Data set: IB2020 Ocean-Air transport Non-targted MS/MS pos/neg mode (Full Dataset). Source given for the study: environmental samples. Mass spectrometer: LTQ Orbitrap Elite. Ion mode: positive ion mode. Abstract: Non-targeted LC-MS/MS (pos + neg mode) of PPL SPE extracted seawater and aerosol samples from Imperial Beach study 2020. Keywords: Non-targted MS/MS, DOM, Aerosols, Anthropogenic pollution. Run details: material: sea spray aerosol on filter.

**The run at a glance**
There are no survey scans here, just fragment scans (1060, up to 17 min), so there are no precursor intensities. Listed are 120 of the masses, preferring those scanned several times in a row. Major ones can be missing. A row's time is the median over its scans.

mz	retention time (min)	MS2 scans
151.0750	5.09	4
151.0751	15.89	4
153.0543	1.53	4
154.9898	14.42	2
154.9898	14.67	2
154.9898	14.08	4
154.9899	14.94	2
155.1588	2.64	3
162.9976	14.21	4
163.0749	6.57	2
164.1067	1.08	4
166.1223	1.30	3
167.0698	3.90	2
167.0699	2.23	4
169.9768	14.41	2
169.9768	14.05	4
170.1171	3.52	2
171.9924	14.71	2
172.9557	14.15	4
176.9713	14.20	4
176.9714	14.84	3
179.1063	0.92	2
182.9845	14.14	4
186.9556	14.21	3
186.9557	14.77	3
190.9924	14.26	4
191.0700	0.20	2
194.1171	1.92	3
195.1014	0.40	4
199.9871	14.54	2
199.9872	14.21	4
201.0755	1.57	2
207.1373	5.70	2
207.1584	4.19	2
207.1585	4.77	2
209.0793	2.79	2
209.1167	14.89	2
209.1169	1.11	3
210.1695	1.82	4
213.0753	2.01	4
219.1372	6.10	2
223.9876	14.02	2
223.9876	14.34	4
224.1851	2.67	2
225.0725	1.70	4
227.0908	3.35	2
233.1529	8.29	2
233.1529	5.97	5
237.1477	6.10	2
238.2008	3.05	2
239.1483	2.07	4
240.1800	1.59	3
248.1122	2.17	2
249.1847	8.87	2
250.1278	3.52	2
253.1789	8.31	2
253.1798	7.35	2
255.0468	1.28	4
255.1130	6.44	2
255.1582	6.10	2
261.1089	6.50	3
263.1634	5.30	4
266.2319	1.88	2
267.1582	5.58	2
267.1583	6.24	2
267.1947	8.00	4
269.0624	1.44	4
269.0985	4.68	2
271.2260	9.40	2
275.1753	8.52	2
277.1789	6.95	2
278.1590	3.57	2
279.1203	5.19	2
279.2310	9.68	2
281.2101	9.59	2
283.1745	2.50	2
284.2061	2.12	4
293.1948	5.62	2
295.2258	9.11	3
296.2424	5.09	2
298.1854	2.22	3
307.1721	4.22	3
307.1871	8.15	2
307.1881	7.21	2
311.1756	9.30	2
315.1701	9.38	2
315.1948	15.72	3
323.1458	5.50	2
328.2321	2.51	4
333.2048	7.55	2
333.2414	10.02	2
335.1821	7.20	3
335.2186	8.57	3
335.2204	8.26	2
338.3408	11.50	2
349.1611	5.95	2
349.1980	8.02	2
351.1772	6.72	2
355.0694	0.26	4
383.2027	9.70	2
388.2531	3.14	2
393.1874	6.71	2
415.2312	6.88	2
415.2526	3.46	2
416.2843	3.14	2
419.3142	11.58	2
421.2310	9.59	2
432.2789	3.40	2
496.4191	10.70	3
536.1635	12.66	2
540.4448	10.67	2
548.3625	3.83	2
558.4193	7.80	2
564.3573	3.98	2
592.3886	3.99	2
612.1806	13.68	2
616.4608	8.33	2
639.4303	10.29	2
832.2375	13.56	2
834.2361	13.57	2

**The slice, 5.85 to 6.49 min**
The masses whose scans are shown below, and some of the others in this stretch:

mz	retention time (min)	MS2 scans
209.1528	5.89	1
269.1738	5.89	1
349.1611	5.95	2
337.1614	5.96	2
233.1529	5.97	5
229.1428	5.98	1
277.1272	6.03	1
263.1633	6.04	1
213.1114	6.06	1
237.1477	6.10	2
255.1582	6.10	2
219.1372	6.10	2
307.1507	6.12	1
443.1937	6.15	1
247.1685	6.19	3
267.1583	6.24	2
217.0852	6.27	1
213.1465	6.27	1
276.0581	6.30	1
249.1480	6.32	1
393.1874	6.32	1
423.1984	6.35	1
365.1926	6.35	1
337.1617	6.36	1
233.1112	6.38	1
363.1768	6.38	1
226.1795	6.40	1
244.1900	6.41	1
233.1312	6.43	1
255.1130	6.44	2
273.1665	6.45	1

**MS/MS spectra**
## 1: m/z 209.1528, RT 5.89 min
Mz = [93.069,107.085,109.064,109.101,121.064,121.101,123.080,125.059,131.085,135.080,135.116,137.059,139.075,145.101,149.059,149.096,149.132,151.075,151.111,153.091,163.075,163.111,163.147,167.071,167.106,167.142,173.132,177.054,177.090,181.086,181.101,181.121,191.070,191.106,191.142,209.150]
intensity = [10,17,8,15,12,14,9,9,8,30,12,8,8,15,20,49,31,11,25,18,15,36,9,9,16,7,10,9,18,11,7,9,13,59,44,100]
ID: C13H21O2+; most likely C13H20O2 as [M+H]+. No structure assigned.
Possible structures for C13H20O2 [M+H]+ (probability):
  0.07 CC(=O)C=CC12OC1(C)CCCC2(C)C
  0.04 CC1=CC(=O)CC(C)(C)C1=CCC(C)O
  0.89 something else
Fragment ions:
  93.069 C7H9+ loss of C6H12O2
  107.085 C8H11+ loss of C5H10O2
  109.064 C7H9O+ loss of C6H12O
  109.101 C8H13+ loss of C5H8O2
  121.064 C8H9O+ loss of C5H12O
  121.101 C9H13+ loss of C4H8O2
  123.080 C8H11O+ loss of C5H10O
  125.059 C7H9O2+ loss of C6H12
  131.085 C10H11+
  135.080 C9H11O+ loss of C4H10O
  135.116 C10H15+ loss of C3H6O2
  137.059 C8H9O2+ loss of C5H12
  139.075 C8H11O2+ loss of C5H10
  145.101 C11H13+
  149.096 C10H13O+ loss of C3H8O
  149.132 C11H17+ loss of C2H4O2
  151.075 C9H11O2+ loss of C4H10
  151.111 C10H15O+ loss of C3H6O
  153.091 C9H13O2+ loss of C4H8
  163.111 C11H15O+ loss of C2H6O
  163.147 C12H19+ loss of CH2O2
  167.106 C10H15O2+ loss of C3H6
  167.142 C11H19O+ loss of C2H2O
  173.132 C13H17+ loss of 2 H2O
  181.121 C11H17O2+ loss of C2H4
  191.142 C13H19O+ loss of H2O

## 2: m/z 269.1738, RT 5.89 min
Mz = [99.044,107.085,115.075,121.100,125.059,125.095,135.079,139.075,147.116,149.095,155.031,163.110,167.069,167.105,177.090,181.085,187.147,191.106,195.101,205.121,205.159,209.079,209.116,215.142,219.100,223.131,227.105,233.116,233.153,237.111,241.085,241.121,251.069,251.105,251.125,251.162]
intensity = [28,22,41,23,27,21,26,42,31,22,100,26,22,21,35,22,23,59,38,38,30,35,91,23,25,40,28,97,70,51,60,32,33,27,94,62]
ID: C15H25O4+; most likely C15H24O4 as [M+H]+. No structure assigned.
Fragment ions:
  99.044 C5H7O2+ loss of C10H18O2
  107.085 C8H11+ loss of C7H14O4
  115.075 C6H11O2+ loss of C9H14O2
  121.100 C9H13+ loss of C6H12O4
  125.059 C7H9O2+ loss of C8H16O2
  135.079 C9H11O+ loss of C6H14O3
  139.075 C8H11O2+ loss of C7H14O2
  147.116 C11H15+ loss of C4H10O4
  149.095 C10H13O+ loss of C5H12O3
  163.110 C11H15O+ loss of C4H10O3
  167.069 C9H11O3+ loss of C6H14O
  167.105 C10H15O2+ loss of C5H10O2
  181.085 C10H13O3+ loss of C5H12O
  187.147 C14H19+
  191.106 C12H15O2+
  195.101 C11H15O3+ loss of C4H10O
  205.121 C13H17O2+
  205.159 C14H21O+ loss of CH2O2 + H2O
  209.116 C12H17O3+ loss of C3H8O
  215.142 C15H19O+ loss of 3 H2O
  233.153 C15H21O2+ loss of 2 H2O
  251.162 C15H23O3+ loss of H2O

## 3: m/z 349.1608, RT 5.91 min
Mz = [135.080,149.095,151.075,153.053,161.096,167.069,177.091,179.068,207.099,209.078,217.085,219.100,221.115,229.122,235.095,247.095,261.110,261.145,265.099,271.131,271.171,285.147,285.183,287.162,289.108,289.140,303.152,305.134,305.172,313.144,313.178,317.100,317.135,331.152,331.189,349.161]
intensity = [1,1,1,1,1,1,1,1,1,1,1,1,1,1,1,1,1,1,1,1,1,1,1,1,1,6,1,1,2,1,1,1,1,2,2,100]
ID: C17H26NaO6+; most likely C17H26O6 as [M+Na]+. No structure assigned.
Fragment ions:
  135.080 C9H11O+
  149.095 C10H13O+
  151.075 C9H11O2+ loss of C8H15NaO4
  153.053 C8H9O3+ loss of C9H17NaO3
  161.096 C11H13O+ loss of C6H13NaO5
  167.069 C9H11O3+ loss of C8H15NaO3
  177.091 C11H13O2+ loss of C6H13NaO4
  207.099 C10H16NaO3+ loss of C7H10O3
  209.078 C9H14NaO4+ loss of C8H12O2
  219.100 C13H15O3+
  229.122 C15H17O2+
  247.095 C14H15O4+
  261.110 C15H17O4+
  261.145 C14H22NaO3+ loss of C3H4O3
  289.140 C15H22NaO4+ loss of C2H4O2
  305.134 C15H22NaO5+ loss of C2H4O
  305.172 C16H26NaO4+ loss of CO2
  317.135 C16H22NaO5+ loss of CH4O
  349.161 precursor

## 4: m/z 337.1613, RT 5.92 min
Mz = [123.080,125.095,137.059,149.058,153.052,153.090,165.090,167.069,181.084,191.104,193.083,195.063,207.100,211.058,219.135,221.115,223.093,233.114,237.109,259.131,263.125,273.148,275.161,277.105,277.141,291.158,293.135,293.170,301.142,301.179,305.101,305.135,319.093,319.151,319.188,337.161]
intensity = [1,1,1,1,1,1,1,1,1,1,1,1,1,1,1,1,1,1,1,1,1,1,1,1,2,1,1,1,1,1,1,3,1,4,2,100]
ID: Tentative composition C16H26NaO6+. A better scan would help confirm this.
Fragment ions:
  123.080 C8H11O+
  125.095 C8H13O+
  137.059 C8H9O2+
  149.058 C9H9O2+
  153.052 C6H10NaO3+ loss of C10H16O3
  153.090 C9H13O2+ loss of C7H13NaO4
  165.090 C10H13O2+ loss of C6H13NaO4
  167.069 C9H11O3+ loss of C7H15NaO3
  181.084 C8H14NaO3+ loss of C8H12O3
  191.104 C10H16NaO2+ loss of C6H10O4
  193.083 C9H14NaO3+ loss of C7H12O3
  195.063 C8H12NaO4+ loss of C8H14O2
  207.100 C12H15O3+
  219.135 C12H20NaO2+ loss of C4H6O4
  221.115 C11H18NaO3+ loss of C5H8O3
  223.093 C10H16NaO4+ loss of C6H10O2
  233.114 C12H18NaO3+ loss of C4H8O3
  237.109 C11H18NaO4+ loss of C5H8O2
  259.131 C16H19O3+
  263.125 C13H20NaO4+ loss of C3H6O2
  275.161 C15H24NaO3+ loss of CH2O3
  293.135 C14H22NaO5+ loss of C2H4O
  305.135 C15H22NaO5+ loss of CH4O
  319.151 C16H24NaO5+ loss of H2O
  337.161 precursor

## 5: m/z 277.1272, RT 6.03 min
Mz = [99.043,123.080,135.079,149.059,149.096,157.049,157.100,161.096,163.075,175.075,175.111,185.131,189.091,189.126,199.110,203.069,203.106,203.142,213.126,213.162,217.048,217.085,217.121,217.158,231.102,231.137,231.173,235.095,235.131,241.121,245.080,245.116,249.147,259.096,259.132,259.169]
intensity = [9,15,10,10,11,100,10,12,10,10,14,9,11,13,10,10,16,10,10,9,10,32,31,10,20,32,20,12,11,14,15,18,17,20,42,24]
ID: Tentative composition C12H21O7+. A better scan would help confirm this.

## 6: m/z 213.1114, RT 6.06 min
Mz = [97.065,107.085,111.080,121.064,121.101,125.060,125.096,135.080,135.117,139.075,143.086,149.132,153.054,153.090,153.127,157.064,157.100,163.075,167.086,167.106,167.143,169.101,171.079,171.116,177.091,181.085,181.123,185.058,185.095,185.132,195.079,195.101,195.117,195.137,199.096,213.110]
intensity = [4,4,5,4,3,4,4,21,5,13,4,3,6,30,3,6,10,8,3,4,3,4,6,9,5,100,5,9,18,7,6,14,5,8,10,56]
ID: C11H17O4+; most likely C11H16O4 as [M+H]+. No structure assigned.
Fragment ions:
  111.080 C7H11O+ loss of C4H6O3
  125.096 C8H13O+ loss of C3H4O3
  135.080 C9H11O+ loss of C2H6O3
  135.117 C10H15+ loss of CH2O4
  139.075 C8H11O2+ loss of C3H6O2
  153.054 C8H9O3+ loss of C3H8O
  153.090 C9H13O2+ loss of C2H4O2
  163.075 C10H11O2+
  167.106 C10H15O2+ loss of CH2O2
  177.091 C11H13O2+ loss of 2 H2O
  181.085 C10H13O3+ loss of CH4O
  195.101 C11H15O3+ loss of H2O
  199.096 C10H15O4+ loss of CH2
  213.110 precursor

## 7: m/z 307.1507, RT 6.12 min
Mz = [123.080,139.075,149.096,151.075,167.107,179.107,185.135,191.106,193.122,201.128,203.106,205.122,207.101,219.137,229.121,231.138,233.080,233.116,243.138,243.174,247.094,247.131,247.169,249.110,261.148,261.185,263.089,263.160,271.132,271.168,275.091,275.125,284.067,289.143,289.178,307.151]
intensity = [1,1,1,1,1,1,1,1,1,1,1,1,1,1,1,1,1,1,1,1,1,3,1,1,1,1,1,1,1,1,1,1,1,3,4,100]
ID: Tentative composition C15H24NaO5+. A better scan would help confirm this.

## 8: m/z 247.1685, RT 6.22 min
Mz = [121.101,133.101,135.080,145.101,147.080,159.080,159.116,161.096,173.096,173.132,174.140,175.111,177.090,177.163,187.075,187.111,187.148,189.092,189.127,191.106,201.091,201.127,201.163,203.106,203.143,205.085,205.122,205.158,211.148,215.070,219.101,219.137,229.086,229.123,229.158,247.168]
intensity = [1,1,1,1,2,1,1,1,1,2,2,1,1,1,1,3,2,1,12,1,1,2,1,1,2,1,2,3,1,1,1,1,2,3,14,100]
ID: Ion formula C16H23O2+; adduct and structure open.
Fragment ions:
  121.101 C9H13+ loss of C7H10O2
  133.101 C10H13+ loss of C6H10O2
  135.080 C9H11O+ loss of C7H12O
  145.101 C11H13+ loss of C5H10O2
  147.080 C10H11O+ loss of C6H12O
  159.080 C11H11O+ loss of C5H12O
  159.116 C12H15+ loss of C4H8O2
  161.096 C11H13O+ loss of C5H10O
  173.096 C12H13O+ loss of C4H10O
  173.132 C13H17+ loss of C3H6O2
  174.140 C13H18+•
  175.111 C12H15O+ loss of C4H8O
  177.090 C11H13O2+ loss of C5H10
  177.163 C13H21+ loss of C3H2O2
  187.111 C13H15O+ loss of C3H8O
  187.148 C14H19+ loss of C2H4O2
  189.127 C13H17O+ loss of C3H6O
  191.106 C12H15O2+ loss of C4H8
  201.127 C14H17O+ loss of C2H6O
  201.163 C15H21+ loss of CH2O2
  203.106 C13H15O2+ loss of C3H8
  203.143 C14H19O+ loss of C2H4O
  205.122 C13H17O2+ loss of C3H6
  205.158 C14H21O+ loss of C2H2O
  211.148 C16H19+ loss of 2 H2O
  219.137 C14H19O2+ loss of C2H4
  229.158 C16H21O+ loss of H2O
  247.168 precursor

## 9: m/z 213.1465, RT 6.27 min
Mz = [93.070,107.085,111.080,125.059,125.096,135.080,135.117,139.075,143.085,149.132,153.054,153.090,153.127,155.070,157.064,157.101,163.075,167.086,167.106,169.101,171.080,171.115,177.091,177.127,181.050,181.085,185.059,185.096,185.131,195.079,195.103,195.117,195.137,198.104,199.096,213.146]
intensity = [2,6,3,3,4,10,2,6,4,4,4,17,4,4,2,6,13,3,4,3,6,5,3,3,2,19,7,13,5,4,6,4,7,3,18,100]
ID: Precursor loses C2H6O to 167.106. Small ions: 155.070 C8H11O3+, 153.127 C10H17O+, 153.090 C9H13O2+, 149.132 C11H17+, 139.075 C8H11O2+, 125.096 C8H13O+, 125.059 C7H9O2+, 111.080 C7H11O+, 107.085 C8H11+, 93.070 C7H9+. No confident formula. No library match.

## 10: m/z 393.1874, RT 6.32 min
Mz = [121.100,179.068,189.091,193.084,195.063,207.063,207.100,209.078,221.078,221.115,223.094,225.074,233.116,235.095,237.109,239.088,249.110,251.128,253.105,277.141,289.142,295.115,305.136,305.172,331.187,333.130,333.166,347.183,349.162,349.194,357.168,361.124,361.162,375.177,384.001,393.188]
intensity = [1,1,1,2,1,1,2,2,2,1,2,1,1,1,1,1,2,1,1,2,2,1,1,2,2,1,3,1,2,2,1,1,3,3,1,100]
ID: Tentative composition C19H30NaO7+.
Fragment ions:
  121.100 C9H13+
  179.068 C8H12NaO3+
  189.091 C12H13O2+
  195.063 C8H12NaO4+ loss of C11H18O3
  207.063 C9H12NaO4+ loss of C10H18O3
  209.078 C9H14NaO4+ loss of C10H16O3
  221.078 C10H14NaO4+ loss of C9H16O3
  223.094 C10H16NaO4+ loss of C9H14O3
  225.074 C9H14NaO5+ loss of C10H16O2
  233.116 C14H17O3+
  237.109 C11H18NaO4+ loss of C8H12O3
  239.088 C10H16NaO5+ loss of C9H14O2
  277.141 C14H22NaO4+ loss of C5H8O3
  289.142 C17H21O4+
  305.172 C16H26NaO4+ loss of C3H4O3
  331.187 C18H28NaO4+ loss of CH2O3
  333.130 C16H22NaO6+ loss of C3H8O
  333.166 C17H26NaO5+ loss of C2H4O2
  349.162 C17H26NaO6+ loss of C2H4O
  375.177 C19H28NaO6+ loss of H2O
  393.188 precursor

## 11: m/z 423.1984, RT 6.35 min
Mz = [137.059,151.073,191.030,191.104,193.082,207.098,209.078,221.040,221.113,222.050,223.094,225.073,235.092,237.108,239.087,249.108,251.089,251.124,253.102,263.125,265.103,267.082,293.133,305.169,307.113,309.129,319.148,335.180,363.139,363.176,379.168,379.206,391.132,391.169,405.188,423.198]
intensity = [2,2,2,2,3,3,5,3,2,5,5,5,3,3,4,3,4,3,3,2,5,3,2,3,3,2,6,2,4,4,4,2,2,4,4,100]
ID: Ion formula C20H32NaO8+; adduct and structure open.
Fragment ions:
  137.059 C8H9O2+
  151.073 C7H12NaO2+
  191.030 C8H8NaO4+
  191.104 C10H16NaO2+
  193.082 C9H14NaO3+
  207.098 C10H16NaO3+
  209.078 C9H14NaO4+
  222.050 C9H11NaO5+•
  223.094 C10H16NaO4+
  225.073 C9H14NaO5+ loss of C11H18O3
  235.092 C11H16NaO4+ loss of C9H16O4
  237.108 C11H18NaO4+ loss of C9H14O4
  249.108 C12H18NaO4+ loss of C8H14O4
  251.124 C12H20NaO4+ loss of C8H12O4
  263.125 C13H20NaO4+ loss of C7H12O4
  265.103 C12H18NaO5+ loss of C8H14O3
  363.176 C18H28NaO6+ loss of C2H4O2
  405.188 C20H30NaO7+ loss of H2O
  423.198 precursor

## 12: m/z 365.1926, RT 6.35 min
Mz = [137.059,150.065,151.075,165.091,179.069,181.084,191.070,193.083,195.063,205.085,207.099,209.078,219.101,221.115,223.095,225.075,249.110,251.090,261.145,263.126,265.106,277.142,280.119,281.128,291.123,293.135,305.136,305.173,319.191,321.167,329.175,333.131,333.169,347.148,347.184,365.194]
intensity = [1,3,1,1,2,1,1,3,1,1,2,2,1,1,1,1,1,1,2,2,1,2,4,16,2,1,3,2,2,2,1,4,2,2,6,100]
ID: Ion formula C18H30NaO6+; adduct and structure open. A better scan would help confirm this.

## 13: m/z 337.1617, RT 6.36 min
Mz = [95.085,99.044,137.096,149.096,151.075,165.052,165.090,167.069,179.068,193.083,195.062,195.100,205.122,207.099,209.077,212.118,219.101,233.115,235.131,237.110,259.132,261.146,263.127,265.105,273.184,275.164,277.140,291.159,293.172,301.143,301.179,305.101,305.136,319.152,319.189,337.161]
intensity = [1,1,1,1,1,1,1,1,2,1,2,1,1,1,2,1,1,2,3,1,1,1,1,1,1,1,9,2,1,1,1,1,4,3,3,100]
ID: Precursor loses CH4O to 305.136, CO2 to 293.172, C2H4O2 to 277.140. Small ions: 151.075 C9H11O2+, 149.096 C10H13O+, 137.096 C9H13O+, 99.044 C5H7O2+, 95.085 C7H11+. No confident formula. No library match.

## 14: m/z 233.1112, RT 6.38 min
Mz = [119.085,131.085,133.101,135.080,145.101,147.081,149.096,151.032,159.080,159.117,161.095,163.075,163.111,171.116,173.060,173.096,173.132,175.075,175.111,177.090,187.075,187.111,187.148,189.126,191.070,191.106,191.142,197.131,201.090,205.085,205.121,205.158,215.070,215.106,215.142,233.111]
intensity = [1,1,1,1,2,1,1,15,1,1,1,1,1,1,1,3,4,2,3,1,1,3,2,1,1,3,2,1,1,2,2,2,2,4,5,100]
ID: Small ions: 173.132 C13H17+, 171.116 C13H15+, 159.117 C12H15+, 145.101 C11H13+, 133.101 C10H13+, 131.085 C10H11+, 119.085 C9H11+. No confident formula. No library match.

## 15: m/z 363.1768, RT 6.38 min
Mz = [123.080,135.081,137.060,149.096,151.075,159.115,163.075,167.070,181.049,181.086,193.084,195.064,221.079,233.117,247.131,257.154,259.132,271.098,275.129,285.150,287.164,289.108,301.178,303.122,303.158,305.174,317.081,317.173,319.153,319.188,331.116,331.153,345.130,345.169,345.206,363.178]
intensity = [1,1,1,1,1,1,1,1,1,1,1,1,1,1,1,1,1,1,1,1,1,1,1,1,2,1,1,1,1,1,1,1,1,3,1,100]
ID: Tentative composition C18H28NaO6+. A better scan would help confirm this.
Fragment ions:
  123.080 C8H11O+
  135.081 C9H11O+
  137.060 C8H9O2+
  149.096 C10H13O+
  151.075 C9H11O2+
  159.115 C12H15+
  163.075 C10H11O2+
  167.070 C9H11O3+ loss of C9H17NaO3
  181.049 C9H9O4+ loss of C9H19NaO2
  181.086 C10H13O3+ loss of C8H15NaO3
  193.084 C11H13O3+ loss of C7H15NaO3
  195.064 C10H11O4+ loss of C8H17NaO2
  221.079 C10H14NaO4+ loss of C8H14O2
  233.117 C14H17O3+
  247.131 C15H19O3+
  259.132 C16H19O3+
  287.164 C18H23O3+
  303.158 C18H23O4+
  305.174 C18H25O4+
  363.178 precursor

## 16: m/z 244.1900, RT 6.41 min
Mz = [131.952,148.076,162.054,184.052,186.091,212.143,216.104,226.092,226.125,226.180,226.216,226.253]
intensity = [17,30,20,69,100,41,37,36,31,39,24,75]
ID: Ion formula C13H26NO3+; adduct and structure open. A better scan would help confirm this.

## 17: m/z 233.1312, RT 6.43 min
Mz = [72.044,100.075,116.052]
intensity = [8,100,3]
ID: Tentative composition C18H17+. May be an in-source fragment. Some main peaks are unassigned, so the spectrum may be mixed.

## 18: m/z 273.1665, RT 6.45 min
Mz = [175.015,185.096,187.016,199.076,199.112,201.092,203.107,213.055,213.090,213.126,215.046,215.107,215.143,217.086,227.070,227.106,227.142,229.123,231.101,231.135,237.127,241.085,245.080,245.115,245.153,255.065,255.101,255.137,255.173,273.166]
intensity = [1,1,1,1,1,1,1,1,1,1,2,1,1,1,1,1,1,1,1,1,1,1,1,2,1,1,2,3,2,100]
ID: Ion formula C12H26NaO5+; adduct and structure open. This ion alone may not settle the call.

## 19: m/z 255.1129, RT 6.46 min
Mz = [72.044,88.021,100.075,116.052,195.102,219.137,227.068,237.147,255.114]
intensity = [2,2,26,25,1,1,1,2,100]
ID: Small ions: 100.075 C5H10NO+, 72.044 C3H6NO+. No confident formula. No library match.

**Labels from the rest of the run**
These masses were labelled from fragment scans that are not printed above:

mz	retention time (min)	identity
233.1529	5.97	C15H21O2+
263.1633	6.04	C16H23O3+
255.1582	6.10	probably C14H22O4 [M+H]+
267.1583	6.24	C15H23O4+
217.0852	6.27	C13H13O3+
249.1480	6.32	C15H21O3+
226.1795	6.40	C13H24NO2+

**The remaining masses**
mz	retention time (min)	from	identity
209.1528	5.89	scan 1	probably C13H20O2 [M+H]+
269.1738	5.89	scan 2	probably C15H24O4 [M+H]+
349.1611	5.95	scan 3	probably C17H26O6 [M+Na]+
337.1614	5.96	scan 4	tentatively C16H26NaO6+
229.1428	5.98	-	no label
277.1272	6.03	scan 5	tentatively C12H21O7+
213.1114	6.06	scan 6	probably C11H16O4 [M+H]+
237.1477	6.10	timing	probably [M+H-H2O]+ of the molecule that gives 255.1582 (C14H22O4)
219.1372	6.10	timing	probably [M+H-2H2O]+ of the molecule that gives 255.1582 (C14H22O4)
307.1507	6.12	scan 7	tentatively C15H24NaO5+
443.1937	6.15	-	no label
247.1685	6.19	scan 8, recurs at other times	C16H23O2+ (perhaps background, or a peak's tail)
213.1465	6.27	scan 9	no label
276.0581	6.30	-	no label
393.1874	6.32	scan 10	tentatively C19H30NaO7+
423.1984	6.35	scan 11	C20H32NaO8+
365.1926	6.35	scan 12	probably C18H30NaO6+
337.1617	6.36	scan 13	no label
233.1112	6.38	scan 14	no label
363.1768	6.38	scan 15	tentatively C18H28NaO6+
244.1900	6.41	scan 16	probably C13H26NO3+
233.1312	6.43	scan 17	tentatively C18H17+ (the spectrum may be mixed)
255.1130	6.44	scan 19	no label
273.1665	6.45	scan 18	probably C12H26NaO5+

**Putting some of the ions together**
- At 6.10 min, 3 masses probably come from one molecule, C14H22O4: 255.1582 [M+H]+, 237.1477 [M+H-H2O]+ and 219.1372 [M+H-2H2O]+.